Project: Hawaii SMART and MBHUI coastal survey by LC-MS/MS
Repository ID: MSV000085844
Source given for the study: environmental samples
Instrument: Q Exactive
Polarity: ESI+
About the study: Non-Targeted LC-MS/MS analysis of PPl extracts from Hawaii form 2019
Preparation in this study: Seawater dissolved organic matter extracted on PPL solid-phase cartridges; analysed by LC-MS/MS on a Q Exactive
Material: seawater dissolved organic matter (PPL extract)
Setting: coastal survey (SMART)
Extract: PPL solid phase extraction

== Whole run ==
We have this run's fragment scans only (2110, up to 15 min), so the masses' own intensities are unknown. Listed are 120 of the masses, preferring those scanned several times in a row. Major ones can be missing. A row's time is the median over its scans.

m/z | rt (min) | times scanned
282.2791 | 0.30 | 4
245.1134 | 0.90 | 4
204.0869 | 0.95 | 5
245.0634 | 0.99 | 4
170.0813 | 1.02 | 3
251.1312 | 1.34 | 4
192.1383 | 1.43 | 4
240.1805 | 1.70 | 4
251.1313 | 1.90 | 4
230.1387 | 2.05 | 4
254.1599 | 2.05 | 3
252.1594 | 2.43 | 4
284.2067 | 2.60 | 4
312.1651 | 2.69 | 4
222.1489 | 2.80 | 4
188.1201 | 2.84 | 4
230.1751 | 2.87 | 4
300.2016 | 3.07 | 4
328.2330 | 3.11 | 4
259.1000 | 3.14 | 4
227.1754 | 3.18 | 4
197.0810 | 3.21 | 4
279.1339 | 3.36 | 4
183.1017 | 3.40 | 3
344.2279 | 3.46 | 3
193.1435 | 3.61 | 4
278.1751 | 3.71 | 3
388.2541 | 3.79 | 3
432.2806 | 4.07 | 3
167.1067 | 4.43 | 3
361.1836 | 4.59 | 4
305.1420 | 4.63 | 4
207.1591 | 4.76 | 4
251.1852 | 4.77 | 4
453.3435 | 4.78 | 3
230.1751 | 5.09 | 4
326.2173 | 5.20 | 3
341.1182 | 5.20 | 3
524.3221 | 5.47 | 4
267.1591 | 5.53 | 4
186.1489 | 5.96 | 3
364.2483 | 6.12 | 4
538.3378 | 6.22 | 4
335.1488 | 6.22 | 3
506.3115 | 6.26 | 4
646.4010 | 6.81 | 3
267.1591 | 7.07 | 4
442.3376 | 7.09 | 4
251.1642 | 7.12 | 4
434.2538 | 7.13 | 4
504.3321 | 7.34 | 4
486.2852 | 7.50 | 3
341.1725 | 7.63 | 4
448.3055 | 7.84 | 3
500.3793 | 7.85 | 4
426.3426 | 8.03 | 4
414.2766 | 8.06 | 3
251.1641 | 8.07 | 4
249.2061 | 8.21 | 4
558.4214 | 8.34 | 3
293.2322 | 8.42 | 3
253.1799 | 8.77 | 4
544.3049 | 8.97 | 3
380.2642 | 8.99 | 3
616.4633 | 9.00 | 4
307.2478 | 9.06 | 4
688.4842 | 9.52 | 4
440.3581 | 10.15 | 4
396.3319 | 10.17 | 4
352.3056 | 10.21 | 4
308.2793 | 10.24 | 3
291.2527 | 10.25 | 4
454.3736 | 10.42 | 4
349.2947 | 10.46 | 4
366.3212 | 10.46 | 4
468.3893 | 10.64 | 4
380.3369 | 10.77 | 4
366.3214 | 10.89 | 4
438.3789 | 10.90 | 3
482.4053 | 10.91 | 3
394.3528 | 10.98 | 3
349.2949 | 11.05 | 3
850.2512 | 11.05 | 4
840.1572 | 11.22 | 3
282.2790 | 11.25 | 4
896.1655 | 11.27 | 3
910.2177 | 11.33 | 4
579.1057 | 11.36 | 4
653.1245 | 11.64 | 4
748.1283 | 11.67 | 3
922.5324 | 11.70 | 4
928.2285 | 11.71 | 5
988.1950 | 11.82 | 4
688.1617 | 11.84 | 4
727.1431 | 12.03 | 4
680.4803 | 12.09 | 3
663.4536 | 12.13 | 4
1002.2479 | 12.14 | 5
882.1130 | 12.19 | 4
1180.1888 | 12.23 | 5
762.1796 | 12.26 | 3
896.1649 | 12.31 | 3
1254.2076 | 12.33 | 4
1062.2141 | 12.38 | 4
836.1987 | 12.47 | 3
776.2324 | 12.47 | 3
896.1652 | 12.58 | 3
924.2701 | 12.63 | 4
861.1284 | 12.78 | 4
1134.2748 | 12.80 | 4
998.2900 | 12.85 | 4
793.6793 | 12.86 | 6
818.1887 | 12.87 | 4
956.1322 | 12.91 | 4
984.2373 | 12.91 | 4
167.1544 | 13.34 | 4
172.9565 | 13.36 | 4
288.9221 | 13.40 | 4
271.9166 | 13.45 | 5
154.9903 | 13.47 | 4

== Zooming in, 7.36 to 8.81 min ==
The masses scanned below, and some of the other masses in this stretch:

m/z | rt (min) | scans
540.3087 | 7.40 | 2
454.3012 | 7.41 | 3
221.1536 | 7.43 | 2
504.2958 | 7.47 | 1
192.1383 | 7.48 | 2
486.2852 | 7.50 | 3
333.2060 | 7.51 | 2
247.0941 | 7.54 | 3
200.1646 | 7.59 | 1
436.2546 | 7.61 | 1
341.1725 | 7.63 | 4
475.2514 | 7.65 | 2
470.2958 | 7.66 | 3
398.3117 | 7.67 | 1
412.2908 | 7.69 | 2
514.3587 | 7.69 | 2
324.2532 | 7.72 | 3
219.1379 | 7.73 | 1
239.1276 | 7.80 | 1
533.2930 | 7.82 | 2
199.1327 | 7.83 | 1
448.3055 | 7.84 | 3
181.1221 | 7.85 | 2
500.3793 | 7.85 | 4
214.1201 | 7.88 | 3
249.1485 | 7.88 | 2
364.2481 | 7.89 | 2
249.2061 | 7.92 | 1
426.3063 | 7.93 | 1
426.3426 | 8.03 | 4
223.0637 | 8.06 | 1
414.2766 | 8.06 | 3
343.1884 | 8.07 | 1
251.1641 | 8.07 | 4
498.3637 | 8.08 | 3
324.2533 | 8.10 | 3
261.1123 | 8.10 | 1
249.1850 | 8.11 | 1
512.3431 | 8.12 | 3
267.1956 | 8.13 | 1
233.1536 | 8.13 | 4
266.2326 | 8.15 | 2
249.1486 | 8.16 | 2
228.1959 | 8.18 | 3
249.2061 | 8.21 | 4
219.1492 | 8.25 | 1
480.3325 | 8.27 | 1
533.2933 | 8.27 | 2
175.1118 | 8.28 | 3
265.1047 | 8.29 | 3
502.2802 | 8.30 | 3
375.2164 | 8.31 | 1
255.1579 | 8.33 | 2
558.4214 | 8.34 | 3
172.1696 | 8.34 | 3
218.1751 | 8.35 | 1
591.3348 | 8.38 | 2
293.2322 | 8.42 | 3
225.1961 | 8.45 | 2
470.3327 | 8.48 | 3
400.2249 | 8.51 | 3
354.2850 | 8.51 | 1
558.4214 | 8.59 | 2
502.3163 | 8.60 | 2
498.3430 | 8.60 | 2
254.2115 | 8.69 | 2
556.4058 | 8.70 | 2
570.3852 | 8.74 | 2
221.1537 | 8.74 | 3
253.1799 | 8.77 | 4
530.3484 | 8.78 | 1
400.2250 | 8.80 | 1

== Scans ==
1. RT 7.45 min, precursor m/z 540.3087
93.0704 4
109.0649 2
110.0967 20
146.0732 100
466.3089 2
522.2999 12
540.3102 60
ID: Formula C28H46NO7P ([M+H]+), rings plus double bonds: 7. No structure assigned.
Fragment ions: 93.0704 C7H9+ | 110.0967 C7H12N+ | 522.2999 C28H45NO6P+ loss of H2O | 540.3102 C28H47NO7P+ (precursor)

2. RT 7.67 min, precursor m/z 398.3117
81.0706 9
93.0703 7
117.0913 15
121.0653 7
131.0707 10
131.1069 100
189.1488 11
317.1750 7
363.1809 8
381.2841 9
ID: C19H44NO7+; most likely C19H40O7 as [M+NH4]+. No structure assigned. Estimated probability 0.95. Likely class: Organooxygen compounds.
Chance of each structure for C19H40O7 [M+NH4]+: COCC(C)OCC(C)OCC(C)OCC(C)OCC(C)OCC(C)O (0.10) | COCCCOCCCOCCCOCCCOCCCOCCCO (0.05) | COC(C)COC(C)COC(C)COC(C)COC(C)COC(C)CO (0.03) | not listed (0.82)
Fragment ions: 81.0706 C6H9+ | 93.0703 C7H9+ | 117.0913 C6H13O2+ | 121.0653 C8H9O+ | 131.0707 C6H11O3+ | 131.1069 C7H15O2+ | 189.1488 C10H21O3+

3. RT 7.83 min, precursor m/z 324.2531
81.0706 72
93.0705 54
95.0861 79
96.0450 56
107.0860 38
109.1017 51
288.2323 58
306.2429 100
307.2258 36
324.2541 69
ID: Composition C19H34NO3+; not identified further. Estimated probability 0.99.
Fragment ions: 81.0706 C6H9+ | 93.0705 C7H9+ | 95.0861 C7H11+ | 96.0450 C5H6NO+ | 107.0860 C8H11+ | 109.1017 C8H13+ | 288.2323 C19H30NO+ loss of 2 H2O | 306.2429 C19H32NO2+ loss of H2O | 324.2541 C19H34NO3+ (precursor)

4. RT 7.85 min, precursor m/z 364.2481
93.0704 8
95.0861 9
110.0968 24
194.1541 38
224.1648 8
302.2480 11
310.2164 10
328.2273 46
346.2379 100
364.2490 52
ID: Composition C21H34NO4+; not identified further. Estimated probability 1.00.
Fragment ions: 93.0704 C7H9+ | 95.0861 C7H11+ | 110.0968 C7H12N+ | 194.1541 C12H20NO+ loss of C9H14O3 | 224.1648 C13H22NO2+ loss of C8H12O2 | 302.2480 C20H32NO+ loss of CH2O3 | 310.2164 C21H28NO+ loss of 3 H2O | 328.2273 C21H30NO2+ loss of 2 H2O | 346.2379 C21H32NO3+ loss of H2O | 364.2490 C21H34NO4+ (precursor)

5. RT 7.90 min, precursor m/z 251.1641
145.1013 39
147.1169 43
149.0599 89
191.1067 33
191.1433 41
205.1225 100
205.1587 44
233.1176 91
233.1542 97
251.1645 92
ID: C15H23O3+; most likely C15H22O3 as [M+H]+. No structure assigned. Estimated probability 0.94.
Fragment ions: 145.1013 C11H13+ loss of C4H10O3 | 147.1169 C11H15+ loss of C4H8O3 | 149.0599 C9H9O2+ loss of C6H14O | 191.1067 C12H15O2+ loss of C3H8O | 191.1433 C13H19O+ loss of C2H4O2 | 205.1225 C13H17O2+ loss of C2H6O | 205.1587 C14H21O+ loss of CH2O2 | 233.1542 C15H21O2+ loss of H2O | 251.1645 C15H23O3+ (precursor)

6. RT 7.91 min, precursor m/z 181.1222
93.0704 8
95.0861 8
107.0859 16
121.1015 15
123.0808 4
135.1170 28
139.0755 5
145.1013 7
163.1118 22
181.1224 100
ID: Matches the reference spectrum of Dihydroactinidiolide. Formula C11H16O2, ion [M+H]+, structure CC1(C)CCCC2(C)OC(=O)C=C12.
Fragment ions: 93.0704 C7H9+ loss of C4H8O2 | 95.0861 C7H11+ loss of C4H6O2 | 107.0859 C8H11+ loss of C3H6O2 | 121.1015 C9H13+ loss of C2H4O2 | 123.0808 C8H11O+ loss of C3H6O | 135.1170 C10H15+ loss of CH2O2 | 139.0755 C8H11O2+ loss of C3H6 | 145.1013 C11H13+ loss of 2 H2O | 163.1118 C11H15O+ loss of H2O | 181.1224 C11H17O2+ (precursor)

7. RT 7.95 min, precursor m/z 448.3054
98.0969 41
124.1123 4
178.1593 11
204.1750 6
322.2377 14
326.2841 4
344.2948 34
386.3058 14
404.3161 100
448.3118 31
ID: Composition C26H42NO5+; not identified further. Estimated probability 0.99.
Fragment ions: 98.0969 C6H12N+ | 124.1123 C8H14N+ | 178.1593 C12H20N+ | 204.1750 C14H22N+ | 322.2377 C19H32NO3+ loss of C7H10O2 | 344.2948 C23H38NO+ loss of C3H4O4 | 386.3058 C25H40NO2+ loss of CH2O3 | 404.3161 C25H42NO3+ loss of CO2 | 448.3118 C26H42NO5+ (precursor)

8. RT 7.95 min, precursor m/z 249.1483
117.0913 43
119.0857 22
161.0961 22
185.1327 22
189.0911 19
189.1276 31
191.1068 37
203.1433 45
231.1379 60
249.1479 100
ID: C15H21O3+; most likely C15H20O3 as [M+H]+. No structure assigned. Estimated probability 0.81. Likely class: Prenol lipids.
Fragment ions: 117.0913 C6H13O2+ loss of C9H8O | 119.0857 C9H11+ loss of C6H10O3 | 161.0961 C11H13O+ loss of C4H8O2 | 185.1327 C14H17+ loss of CH2O2 + H2O | 189.0911 C12H13O2+ loss of C3H8O | 189.1276 C13H17O+ loss of C2H4O2 | 191.1068 C12H15O2+ loss of C3H6O | 203.1433 C14H19O+ loss of CH2O2 | 231.1379 C15H19O2+ loss of H2O | 249.1479 C15H21O3+ (precursor)

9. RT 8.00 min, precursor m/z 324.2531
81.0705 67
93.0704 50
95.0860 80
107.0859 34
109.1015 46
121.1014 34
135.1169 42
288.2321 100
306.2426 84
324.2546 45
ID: Level 3: related to the [M+H]+ ion of rosiptor, C=C1CCC2C(CN)C(C3(C)CCC(O)CC3CO)CCC12C, with +O -CH2 (+1.9793 Da). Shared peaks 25, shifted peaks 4. Likely C19H33NO3, observed as [M+H]+. The formula is firmer than the structure.
Fragment ions: 81.0705 C6H9+ | 93.0704 C7H9+ | 95.0860 C7H11+ | 107.0859 C8H11+ | 109.1015 C8H13+ | 121.1014 C9H13+ | 135.1169 C10H15+ loss of C9H19NO3 | 288.2321 C19H30NO+ loss of 2 H2O | 306.2426 C19H32NO2+ loss of H2O | 324.2546 C19H34NO3+ (precursor)

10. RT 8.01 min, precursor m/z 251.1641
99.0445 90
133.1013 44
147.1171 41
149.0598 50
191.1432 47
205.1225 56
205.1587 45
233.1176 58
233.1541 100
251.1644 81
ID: C15H23O3+; most likely C15H22O3 as [M+H]+. No structure assigned. Estimated probability 0.94.
Fragment ions: 99.0445 C5H7O2+ loss of C10H16O | 133.1013 C10H13+ loss of C5H10O3 | 147.1171 C11H15+ loss of C4H8O3 | 149.0598 C9H9O2+ loss of C6H14O | 191.1432 C13H19O+ loss of C2H4O2 | 205.1225 C13H17O2+ loss of C2H6O | 205.1587 C14H21O+ loss of CH2O2 | 233.1541 C15H21O2+ loss of H2O | 251.1644 C15H23O3+ (precursor)

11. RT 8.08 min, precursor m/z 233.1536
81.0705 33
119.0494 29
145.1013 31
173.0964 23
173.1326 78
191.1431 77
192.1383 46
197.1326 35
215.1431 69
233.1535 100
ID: Composition C15H21O2+; not identified further. Estimated probability 1.00.
Fragment ions: 81.0705 C6H9+ loss of C9H12O2 | 119.0494 C8H7O+ loss of C7H14O | 145.1013 C11H13+ loss of C4H8O2 | 173.0964 C12H13O+ loss of C3H8O | 173.1326 C13H17+ loss of C2H4O2 | 191.1431 C13H19O+ loss of C2H2O | 197.1326 C15H17+ loss of 2 H2O | 215.1431 C15H19O+ loss of H2O | 233.1535 C15H21O2+ (precursor)

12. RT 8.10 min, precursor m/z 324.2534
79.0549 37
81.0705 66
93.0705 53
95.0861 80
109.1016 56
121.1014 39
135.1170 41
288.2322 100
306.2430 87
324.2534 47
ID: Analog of rosiptor (C=C1CCC2C(CN)C(C3(C)CCC(O)CC3CO)CCC12C); mass difference +1.9793, +O -CH2. 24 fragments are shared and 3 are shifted. That gives C19H33NO3 ([M+H]+). The scaffold is a hypothesis.
Fragment ions: 79.0549 C6H7+ | 81.0705 C6H9+ | 93.0705 C7H9+ | 95.0861 C7H11+ | 109.1016 C8H13+ | 121.1014 C9H13+ | 135.1170 C10H15+ loss of C9H19NO3 | 288.2322 C19H30NO+ loss of 2 H2O | 306.2430 C19H32NO2+ loss of H2O | 324.2534 C19H34NO3+ (precursor)

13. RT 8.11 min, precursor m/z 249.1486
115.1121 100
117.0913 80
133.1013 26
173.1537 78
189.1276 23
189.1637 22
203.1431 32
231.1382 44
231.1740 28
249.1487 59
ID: Composition C15H21O3+; not identified further. Estimated probability 1.00.
Fragment ions: 115.1121 C7H15O+ loss of C8H6O2 | 117.0913 C6H13O2+ loss of C9H8O | 133.1013 C10H13+ loss of C5H8O3 | 189.1276 C13H17O+ loss of C2H4O2 | 203.1431 C14H19O+ loss of CH2O2 | 231.1382 C15H19O2+ loss of H2O | 249.1487 C15H21O3+ (precursor)

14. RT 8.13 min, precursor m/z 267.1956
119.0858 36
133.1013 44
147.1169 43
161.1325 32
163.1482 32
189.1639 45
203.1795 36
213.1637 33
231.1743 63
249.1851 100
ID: C16H27O3+; most likely C16H26O3 as [M+H]+. No structure assigned. Estimated probability 0.91.
Fragment ions: 119.0858 C9H11+ loss of C7H16O3 | 133.1013 C10H13+ loss of C6H14O3 | 147.1169 C11H15+ loss of C5H12O3 | 161.1325 C12H17+ loss of C4H10O3 | 163.1482 C12H19+ loss of C4H8O3 | 189.1639 C14H21+ loss of C2H6O3 | 203.1795 C15H23+ loss of CH2O2 + H2O | 213.1637 C16H21+ loss of 3 H2O | 231.1743 C16H23O+ loss of 2 H2O | 249.1851 C16H25O2+ loss of H2O

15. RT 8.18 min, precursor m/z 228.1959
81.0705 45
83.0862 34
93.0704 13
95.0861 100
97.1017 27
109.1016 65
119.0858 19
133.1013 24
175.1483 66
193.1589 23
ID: Composition C13H26NO2+; not identified further. Estimated probability 1.00. Likely class: Fatty Acyls.
Fragment ions: 81.0705 C6H9+ loss of C7H17NO2 | 83.0862 C6H11+ loss of C7H15NO2 | 93.0704 C7H9+ | 95.0861 C7H11+ loss of C6H15NO2 | 97.1017 C7H13+ loss of C6H13NO2 | 109.1016 C8H13+ loss of C5H13NO2 | 119.0858 C9H11+ | 133.1013 C10H13+ | 175.1483 C13H19+ loss of 2 H2O + NH3 | 193.1589 C13H21O+ loss of H2O + NH3

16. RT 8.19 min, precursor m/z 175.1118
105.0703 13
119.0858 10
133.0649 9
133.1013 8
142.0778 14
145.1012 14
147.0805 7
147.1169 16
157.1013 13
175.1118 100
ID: Composition C12H15O+; not identified further. Estimated probability 1.00.
Fragment ions: 105.0703 C8H9+ loss of C4H6O | 119.0858 C9H11+ loss of C3H4O | 133.0649 C9H9O+ loss of C3H6 | 133.1013 C10H13+ loss of C2H2O | 142.0778 C11H10+• | 145.1012 C11H13+ loss of CH2O | 147.0805 C10H11O+ loss of C2H4 | 147.1169 C11H15+ loss of CO | 157.1013 C12H13+ loss of H2O | 175.1118 C12H15O+ (precursor)

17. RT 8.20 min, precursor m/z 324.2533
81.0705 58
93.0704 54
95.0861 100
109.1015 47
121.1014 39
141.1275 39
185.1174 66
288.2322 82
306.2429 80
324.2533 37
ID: Composition C19H34NO3+; not identified further. Estimated probability 0.99.
Fragment ions: 81.0705 C6H9+ | 93.0704 C7H9+ | 95.0861 C7H11+ | 109.1015 C8H13+ | 121.1014 C9H13+ | 141.1275 C9H17O+ loss of C10H17NO2 | 185.1174 C10H17O3+ loss of C9H17N | 288.2322 C19H30NO+ loss of 2 H2O | 306.2429 C19H32NO2+ loss of H2O | 324.2533 C19H34NO3+ (precursor)

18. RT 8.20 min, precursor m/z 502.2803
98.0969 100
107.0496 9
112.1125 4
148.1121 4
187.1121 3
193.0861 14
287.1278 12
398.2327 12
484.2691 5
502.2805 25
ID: Composition C28H40NO7+; not identified further. Estimated probability 0.95.
Fragment ions: 98.0969 C6H12N+ | 107.0496 C7H7O+ | 193.0861 C11H13O3+ | 287.1278 C17H19O4+ | 398.2327 C24H32NO4+ loss of C4H8O3 | 484.2691 C28H38NO6+ loss of H2O | 502.2805 C28H40NO7+ (precursor)

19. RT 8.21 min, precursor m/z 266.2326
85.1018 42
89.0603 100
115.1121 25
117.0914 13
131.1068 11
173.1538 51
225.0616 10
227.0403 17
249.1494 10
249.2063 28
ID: C13H32NO4+; most likely C13H28O4 as [M+NH4]+. No structure assigned. Estimated probability 0.99. Likely class: Organooxygen compounds.
Fragment ions: 85.1018 C6H13+ | 89.0603 C4H9O2+ | 115.1121 C7H15O+ | 117.0914 C6H13O2+ | 131.1068 C7H15O2+ | 173.1538 C10H21O2+ | 249.2063 C13H29O4+ loss of NH3

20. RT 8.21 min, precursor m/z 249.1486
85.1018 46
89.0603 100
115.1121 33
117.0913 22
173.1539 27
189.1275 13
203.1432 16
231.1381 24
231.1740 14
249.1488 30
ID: Composition C15H21O3+; not identified further. Estimated probability 1.00.
Fragment ions: 85.1018 C6H13+ loss of C9H8O3 | 115.1121 C7H15O+ loss of C8H6O2 | 117.0913 C6H13O2+ loss of C9H8O | 189.1275 C13H17O+ loss of C2H4O2 | 203.1432 C14H19O+ loss of CH2O2 | 231.1381 C15H19O2+ loss of H2O | 249.1488 C15H21O3+ (precursor)

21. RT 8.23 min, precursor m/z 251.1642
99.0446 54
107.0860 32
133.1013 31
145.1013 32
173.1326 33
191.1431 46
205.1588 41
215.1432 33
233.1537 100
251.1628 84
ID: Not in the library, but it fragments like Damsin (C=C1C(=O)OC2C1CCC(C)C1CCC(=O)C12C) offset by +2.0157 = +H2. 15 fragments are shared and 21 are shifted. So [M+H]+ of C15H22O3. Treat the relationship as a lead only.
Fragment ions: 107.0860 C8H11+ loss of C7H12O3 | 133.1013 C10H13+ loss of C5H10O3 | 145.1013 C11H13+ loss of C4H10O3 | 173.1326 C13H17+ loss of C2H6O3 | 191.1431 C13H19O+ loss of C2H4O2 | 205.1588 C14H21O+ loss of CH2O2 | 215.1432 C15H19O+ loss of 2 H2O | 233.1537 C15H21O2+ loss of H2O | 251.1628 C15H23O3+ (precursor)

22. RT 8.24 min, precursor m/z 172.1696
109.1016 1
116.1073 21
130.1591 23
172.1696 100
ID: C10H22NO+; most likely C10H21NO as [M+H]+. No structure assigned. Estimated probability 0.98. Likely class: Carboxylic acids and derivatives.
Chance of each structure for C10H21NO [M+H]+: N,N-Dibutylacetamide, CCCCN(CCCC)C(C)=O (0.17) | not listed (0.83)
Fragment ions: 109.1016 C8H13+ | 116.1073 C6H14NO+ loss of C4H8 | 130.1591 C8H20N+ loss of C2H2O | 172.1696 C10H22NO+ (precursor)

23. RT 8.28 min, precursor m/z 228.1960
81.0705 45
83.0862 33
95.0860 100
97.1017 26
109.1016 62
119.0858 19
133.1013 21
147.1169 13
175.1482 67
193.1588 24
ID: Composition C13H26NO2+; not identified further. Estimated probability 1.00. Likely class: Fatty Acyls.
Fragment ions: 81.0705 C6H9+ loss of C7H17NO2 | 83.0862 C6H11+ loss of C7H15NO2 | 95.0860 C7H11+ loss of C6H15NO2 | 97.1017 C7H13+ loss of C6H13NO2 | 109.1016 C8H13+ loss of C5H13NO2 | 119.0858 C9H11+ | 133.1013 C10H13+ | 147.1169 C11H15+ | 175.1482 C13H19+ loss of 2 H2O + NH3 | 193.1588 C13H21O+ loss of H2O + NH3

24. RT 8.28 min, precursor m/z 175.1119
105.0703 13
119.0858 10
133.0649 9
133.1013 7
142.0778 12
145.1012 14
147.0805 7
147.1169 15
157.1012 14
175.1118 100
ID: Composition C12H15O+; not identified further. Estimated probability 1.00.
Fragment ions: 105.0703 C8H9+ loss of C4H6O | 119.0858 C9H11+ loss of C3H4O | 133.0649 C9H9O+ loss of C3H6 | 133.1013 C10H13+ loss of C2H2O | 142.0778 C11H10+• | 145.1012 C11H13+ loss of CH2O | 147.0805 C10H11O+ loss of C2H4 | 147.1169 C11H15+ loss of CO | 157.1012 C12H13+ loss of H2O | 175.1118 C12H15O+ (precursor)

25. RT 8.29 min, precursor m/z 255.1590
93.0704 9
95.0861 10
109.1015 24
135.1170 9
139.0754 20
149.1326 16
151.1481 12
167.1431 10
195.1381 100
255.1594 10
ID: Composition C14H23O4+; not identified further. Estimated probability 0.99.
Fragment ions: 93.0704 C7H9+ loss of C7H14O4 | 95.0861 C7H11+ loss of C7H12O4 | 109.1015 C8H13+ loss of C6H10O4 | 135.1170 C10H15+ loss of C4H8O4 | 139.0754 C8H11O2+ loss of C6H12O2 | 149.1326 C11H17+ loss of C3H6O4 | 151.1481 C11H19+ loss of C3H4O4 | 167.1431 C11H19O+ loss of C3H4O3 | 195.1381 C12H19O2+ loss of C2H4O2 | 255.1594 C14H23O4+ (precursor)

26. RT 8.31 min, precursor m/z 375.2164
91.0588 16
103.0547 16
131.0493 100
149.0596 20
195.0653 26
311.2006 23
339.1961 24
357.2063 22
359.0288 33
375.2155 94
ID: Composition C22H31O5+; not identified further. Estimated probability 1.00.
Fragment ions: 103.0547 C8H7+ | 131.0493 C9H7O+ | 149.0596 C9H9O2+ | 195.0653 C10H11O4+ loss of C12H20O | 311.2006 C21H27O2+ loss of CH2O2 + H2O | 339.1961 C22H27O3+ loss of 2 H2O | 357.2063 C22H29O4+ loss of H2O | 375.2155 C22H31O5+ (precursor)

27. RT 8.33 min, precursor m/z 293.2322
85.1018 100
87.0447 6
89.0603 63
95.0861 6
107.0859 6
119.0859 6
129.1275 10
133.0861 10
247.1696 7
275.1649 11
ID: C15H33O5+; most likely C15H32O5 as [M+H]+. No structure assigned. Estimated probability 0.99.
Fragment ions: 85.1018 C6H13+ | 87.0447 C4H7O2+ | 89.0603 C4H9O2+ | 95.0861 C7H11+ | 107.0859 C8H11+ | 119.0859 C9H11+ | 129.1275 C8H17O+ loss of C7H16O4 | 133.0861 C6H13O3+ loss of C9H20O2

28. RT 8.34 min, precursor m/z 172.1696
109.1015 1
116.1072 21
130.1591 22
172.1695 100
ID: C10H22NO+; most likely C10H21NO as [M+H]+. No structure assigned. Estimated probability 0.98. Likely class: Carboxylic acids and derivatives.
Chance of each structure for C10H21NO [M+H]+: N,N-Dibutylacetamide, CCCCN(CCCC)C(C)=O (0.17) | not listed (0.83)
Fragment ions: 116.1072 C6H14NO+ loss of C4H8 | 130.1591 C8H20N+ loss of C2H2O | 172.1695 C10H22NO+ (precursor)

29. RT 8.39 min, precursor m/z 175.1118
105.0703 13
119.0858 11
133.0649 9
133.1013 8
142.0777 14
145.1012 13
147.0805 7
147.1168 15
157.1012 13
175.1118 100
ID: Composition C12H15O+; not identified further. Estimated probability 1.00.
Fragment ions: 105.0703 C8H9+ loss of C4H6O | 119.0858 C9H11+ loss of C3H4O | 133.0649 C9H9O+ loss of C3H6 | 133.1013 C10H13+ loss of C2H2O | 142.0777 C11H10+• | 145.1012 C11H13+ loss of CH2O | 147.0805 C10H11O+ loss of C2H4 | 147.1168 C11H15+ loss of CO | 157.1012 C12H13+ loss of H2O | 175.1118 C12H15O+ (precursor)

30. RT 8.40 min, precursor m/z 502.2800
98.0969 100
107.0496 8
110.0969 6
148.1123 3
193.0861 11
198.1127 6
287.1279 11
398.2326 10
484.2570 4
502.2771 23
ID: Composition C28H40NO7+; not identified further. Estimated probability 0.95.
Fragment ions: 98.0969 C6H12N+ | 107.0496 C7H7O+ | 110.0969 C7H12N+ | 193.0861 C11H13O3+ | 198.1127 C10H16NO3+ | 287.1279 C17H19O4+ | 398.2326 C24H32NO4+ loss of C4H8O3 | 502.2771 C28H40NO7+ (precursor)

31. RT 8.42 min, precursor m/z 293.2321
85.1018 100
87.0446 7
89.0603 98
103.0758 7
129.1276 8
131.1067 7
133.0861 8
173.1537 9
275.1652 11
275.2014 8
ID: C15H33O5+; most likely C15H32O5 as [M+H]+. No structure assigned. Estimated probability 0.99.
Fragment ions: 85.1018 C6H13+ | 87.0446 C4H7O2+ | 89.0603 C4H9O2+ | 103.0758 C5H11O2+ loss of C10H22O3 | 129.1276 C8H17O+ loss of C7H16O4 | 131.1067 C7H15O2+ loss of C8H18O3 | 133.0861 C6H13O3+ loss of C9H20O2 | 173.1537 C10H21O2+ loss of C5H12O3

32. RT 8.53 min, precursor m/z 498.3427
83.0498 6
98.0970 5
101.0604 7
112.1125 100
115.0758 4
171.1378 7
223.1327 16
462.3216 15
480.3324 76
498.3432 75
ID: C27H48NO7+; most likely C27H47NO7 as [M+H]+. No structure assigned. Estimated probability 0.74. Likely class: Steroids and steroid derivatives.
Fragment ions: 83.0498 C5H7O+ | 98.0970 C6H12N+ | 101.0604 C5H9O2+ | 112.1125 C7H14N+ | 171.1378 C10H19O2+ | 223.1327 C13H19O3+ | 462.3216 C27H44NO5+ loss of 2 H2O | 480.3324 C27H46NO6+ loss of H2O | 498.3432 C27H48NO7+ (precursor)

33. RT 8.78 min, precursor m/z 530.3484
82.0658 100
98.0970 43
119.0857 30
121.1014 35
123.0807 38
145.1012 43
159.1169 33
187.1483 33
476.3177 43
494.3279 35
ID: Composition C31H48NO6+; not identified further. Estimated probability 0.99.
Fragment ions: 82.0658 C5H8N+ | 98.0970 C6H12N+ | 119.0857 C9H11+ | 121.1014 C9H13+ | 123.0807 C8H11O+ | 145.1012 C11H13+ | 159.1169 C12H15+ | 187.1483 C14H19+ | 476.3177 C31H42NO3+ loss of 3 H2O | 494.3279 C31H44NO4+ loss of 2 H2O

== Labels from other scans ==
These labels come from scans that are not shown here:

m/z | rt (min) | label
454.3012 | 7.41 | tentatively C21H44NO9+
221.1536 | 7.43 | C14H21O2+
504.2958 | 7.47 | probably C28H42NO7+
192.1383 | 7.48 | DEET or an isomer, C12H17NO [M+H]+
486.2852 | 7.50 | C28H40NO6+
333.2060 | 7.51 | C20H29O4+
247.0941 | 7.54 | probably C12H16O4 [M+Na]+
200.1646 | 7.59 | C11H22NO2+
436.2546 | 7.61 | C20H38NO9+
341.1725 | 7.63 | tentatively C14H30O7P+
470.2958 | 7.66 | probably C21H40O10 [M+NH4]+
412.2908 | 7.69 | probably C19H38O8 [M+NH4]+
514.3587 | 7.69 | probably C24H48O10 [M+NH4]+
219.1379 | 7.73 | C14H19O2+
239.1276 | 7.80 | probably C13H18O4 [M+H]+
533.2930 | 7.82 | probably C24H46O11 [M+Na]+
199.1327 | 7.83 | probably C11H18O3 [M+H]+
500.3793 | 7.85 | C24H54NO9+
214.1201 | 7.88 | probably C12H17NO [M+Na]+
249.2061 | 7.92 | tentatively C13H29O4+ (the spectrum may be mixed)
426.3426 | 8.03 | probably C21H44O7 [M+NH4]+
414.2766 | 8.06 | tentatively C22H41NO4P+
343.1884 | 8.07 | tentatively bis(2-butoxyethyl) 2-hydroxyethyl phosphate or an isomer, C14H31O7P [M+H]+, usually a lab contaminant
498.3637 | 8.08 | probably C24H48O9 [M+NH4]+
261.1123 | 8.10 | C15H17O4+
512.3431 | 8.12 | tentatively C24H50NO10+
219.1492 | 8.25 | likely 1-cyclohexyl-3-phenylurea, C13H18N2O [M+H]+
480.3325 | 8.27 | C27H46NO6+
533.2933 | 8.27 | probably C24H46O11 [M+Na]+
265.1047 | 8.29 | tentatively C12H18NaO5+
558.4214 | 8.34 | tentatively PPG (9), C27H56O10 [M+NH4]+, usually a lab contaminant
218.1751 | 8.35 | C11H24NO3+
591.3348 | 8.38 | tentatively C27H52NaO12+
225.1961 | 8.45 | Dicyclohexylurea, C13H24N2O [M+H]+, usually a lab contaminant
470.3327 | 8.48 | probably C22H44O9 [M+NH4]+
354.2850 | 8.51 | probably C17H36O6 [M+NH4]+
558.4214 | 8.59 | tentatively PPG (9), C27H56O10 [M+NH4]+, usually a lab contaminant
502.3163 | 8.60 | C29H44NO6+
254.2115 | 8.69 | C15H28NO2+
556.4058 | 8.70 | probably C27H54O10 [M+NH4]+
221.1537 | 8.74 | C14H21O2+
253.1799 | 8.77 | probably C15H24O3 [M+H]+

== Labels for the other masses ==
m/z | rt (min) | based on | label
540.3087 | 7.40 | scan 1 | probably C28H46NO7P [M+H]+
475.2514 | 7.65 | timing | probably [M+Na]+ of the molecule that gives 470.2958 (C21H40O10)
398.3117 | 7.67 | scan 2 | probably C19H40O7 [M+NH4]+
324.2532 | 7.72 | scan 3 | C19H34NO3+
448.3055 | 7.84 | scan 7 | C26H42NO5+
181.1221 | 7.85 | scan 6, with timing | putatively Dihydroactinidiolide, C11H16O2 [M+H]+, though it may just be [M+H-H2O]+ of the molecule that gives 199.1327 (C11H18O3)
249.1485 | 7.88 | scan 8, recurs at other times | probably C15H20O3 [M+H]+ (perhaps background, or a peak's tail)
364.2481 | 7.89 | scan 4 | C21H34NO4+
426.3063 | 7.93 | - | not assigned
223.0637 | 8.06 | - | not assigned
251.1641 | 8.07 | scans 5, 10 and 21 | probably C15H22O3 [M+H]+
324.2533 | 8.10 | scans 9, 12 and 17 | probably C19H33NO3 [M+H]+
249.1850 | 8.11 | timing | probably [M+H-H2O]+ of the molecule that gives 267.1956 (C16H26O3)
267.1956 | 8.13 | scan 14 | probably C16H26O3 [M+H]+
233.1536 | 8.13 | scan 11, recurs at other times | C15H21O2+ (perhaps background, or a peak's tail)
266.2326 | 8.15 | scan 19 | probably C13H28O4 [M+NH4]+
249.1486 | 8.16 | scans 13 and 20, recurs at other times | C15H21O3+ (perhaps background, or a peak's tail)
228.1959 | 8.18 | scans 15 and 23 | C13H26NO2+
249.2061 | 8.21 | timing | probably [M+H]+ of the molecule that gives 266.2326 (C13H28O4)
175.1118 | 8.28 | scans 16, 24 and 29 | C12H15O+
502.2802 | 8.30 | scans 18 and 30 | C28H40NO7+
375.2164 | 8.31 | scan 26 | C22H31O5+
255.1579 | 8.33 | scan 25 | C14H23O4+
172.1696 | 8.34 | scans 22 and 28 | probably C10H21NO [M+H]+
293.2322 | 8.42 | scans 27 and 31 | probably C15H32O5 [M+H]+
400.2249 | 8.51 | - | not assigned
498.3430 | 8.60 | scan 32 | probably C27H47NO7 [M+H]+
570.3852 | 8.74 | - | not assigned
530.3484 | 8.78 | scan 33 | C31H48NO6+
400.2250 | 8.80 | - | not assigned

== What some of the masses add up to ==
- At 7.66 min, 2 masses probably come from one molecule, C21H40O10: 470.2958 [M+NH4]+ and 475.2514 [M+Na]+.
- At 8.13 min, 2 masses probably come from one molecule, C16H26O3: 267.1956 [M+H]+ and 249.1850 [M+H-H2O]+.
- At 8.15 min, 2 masses probably come from one molecule, C13H28O4: 266.2326 [M+NH4]+ and 249.2061 [M+H]+.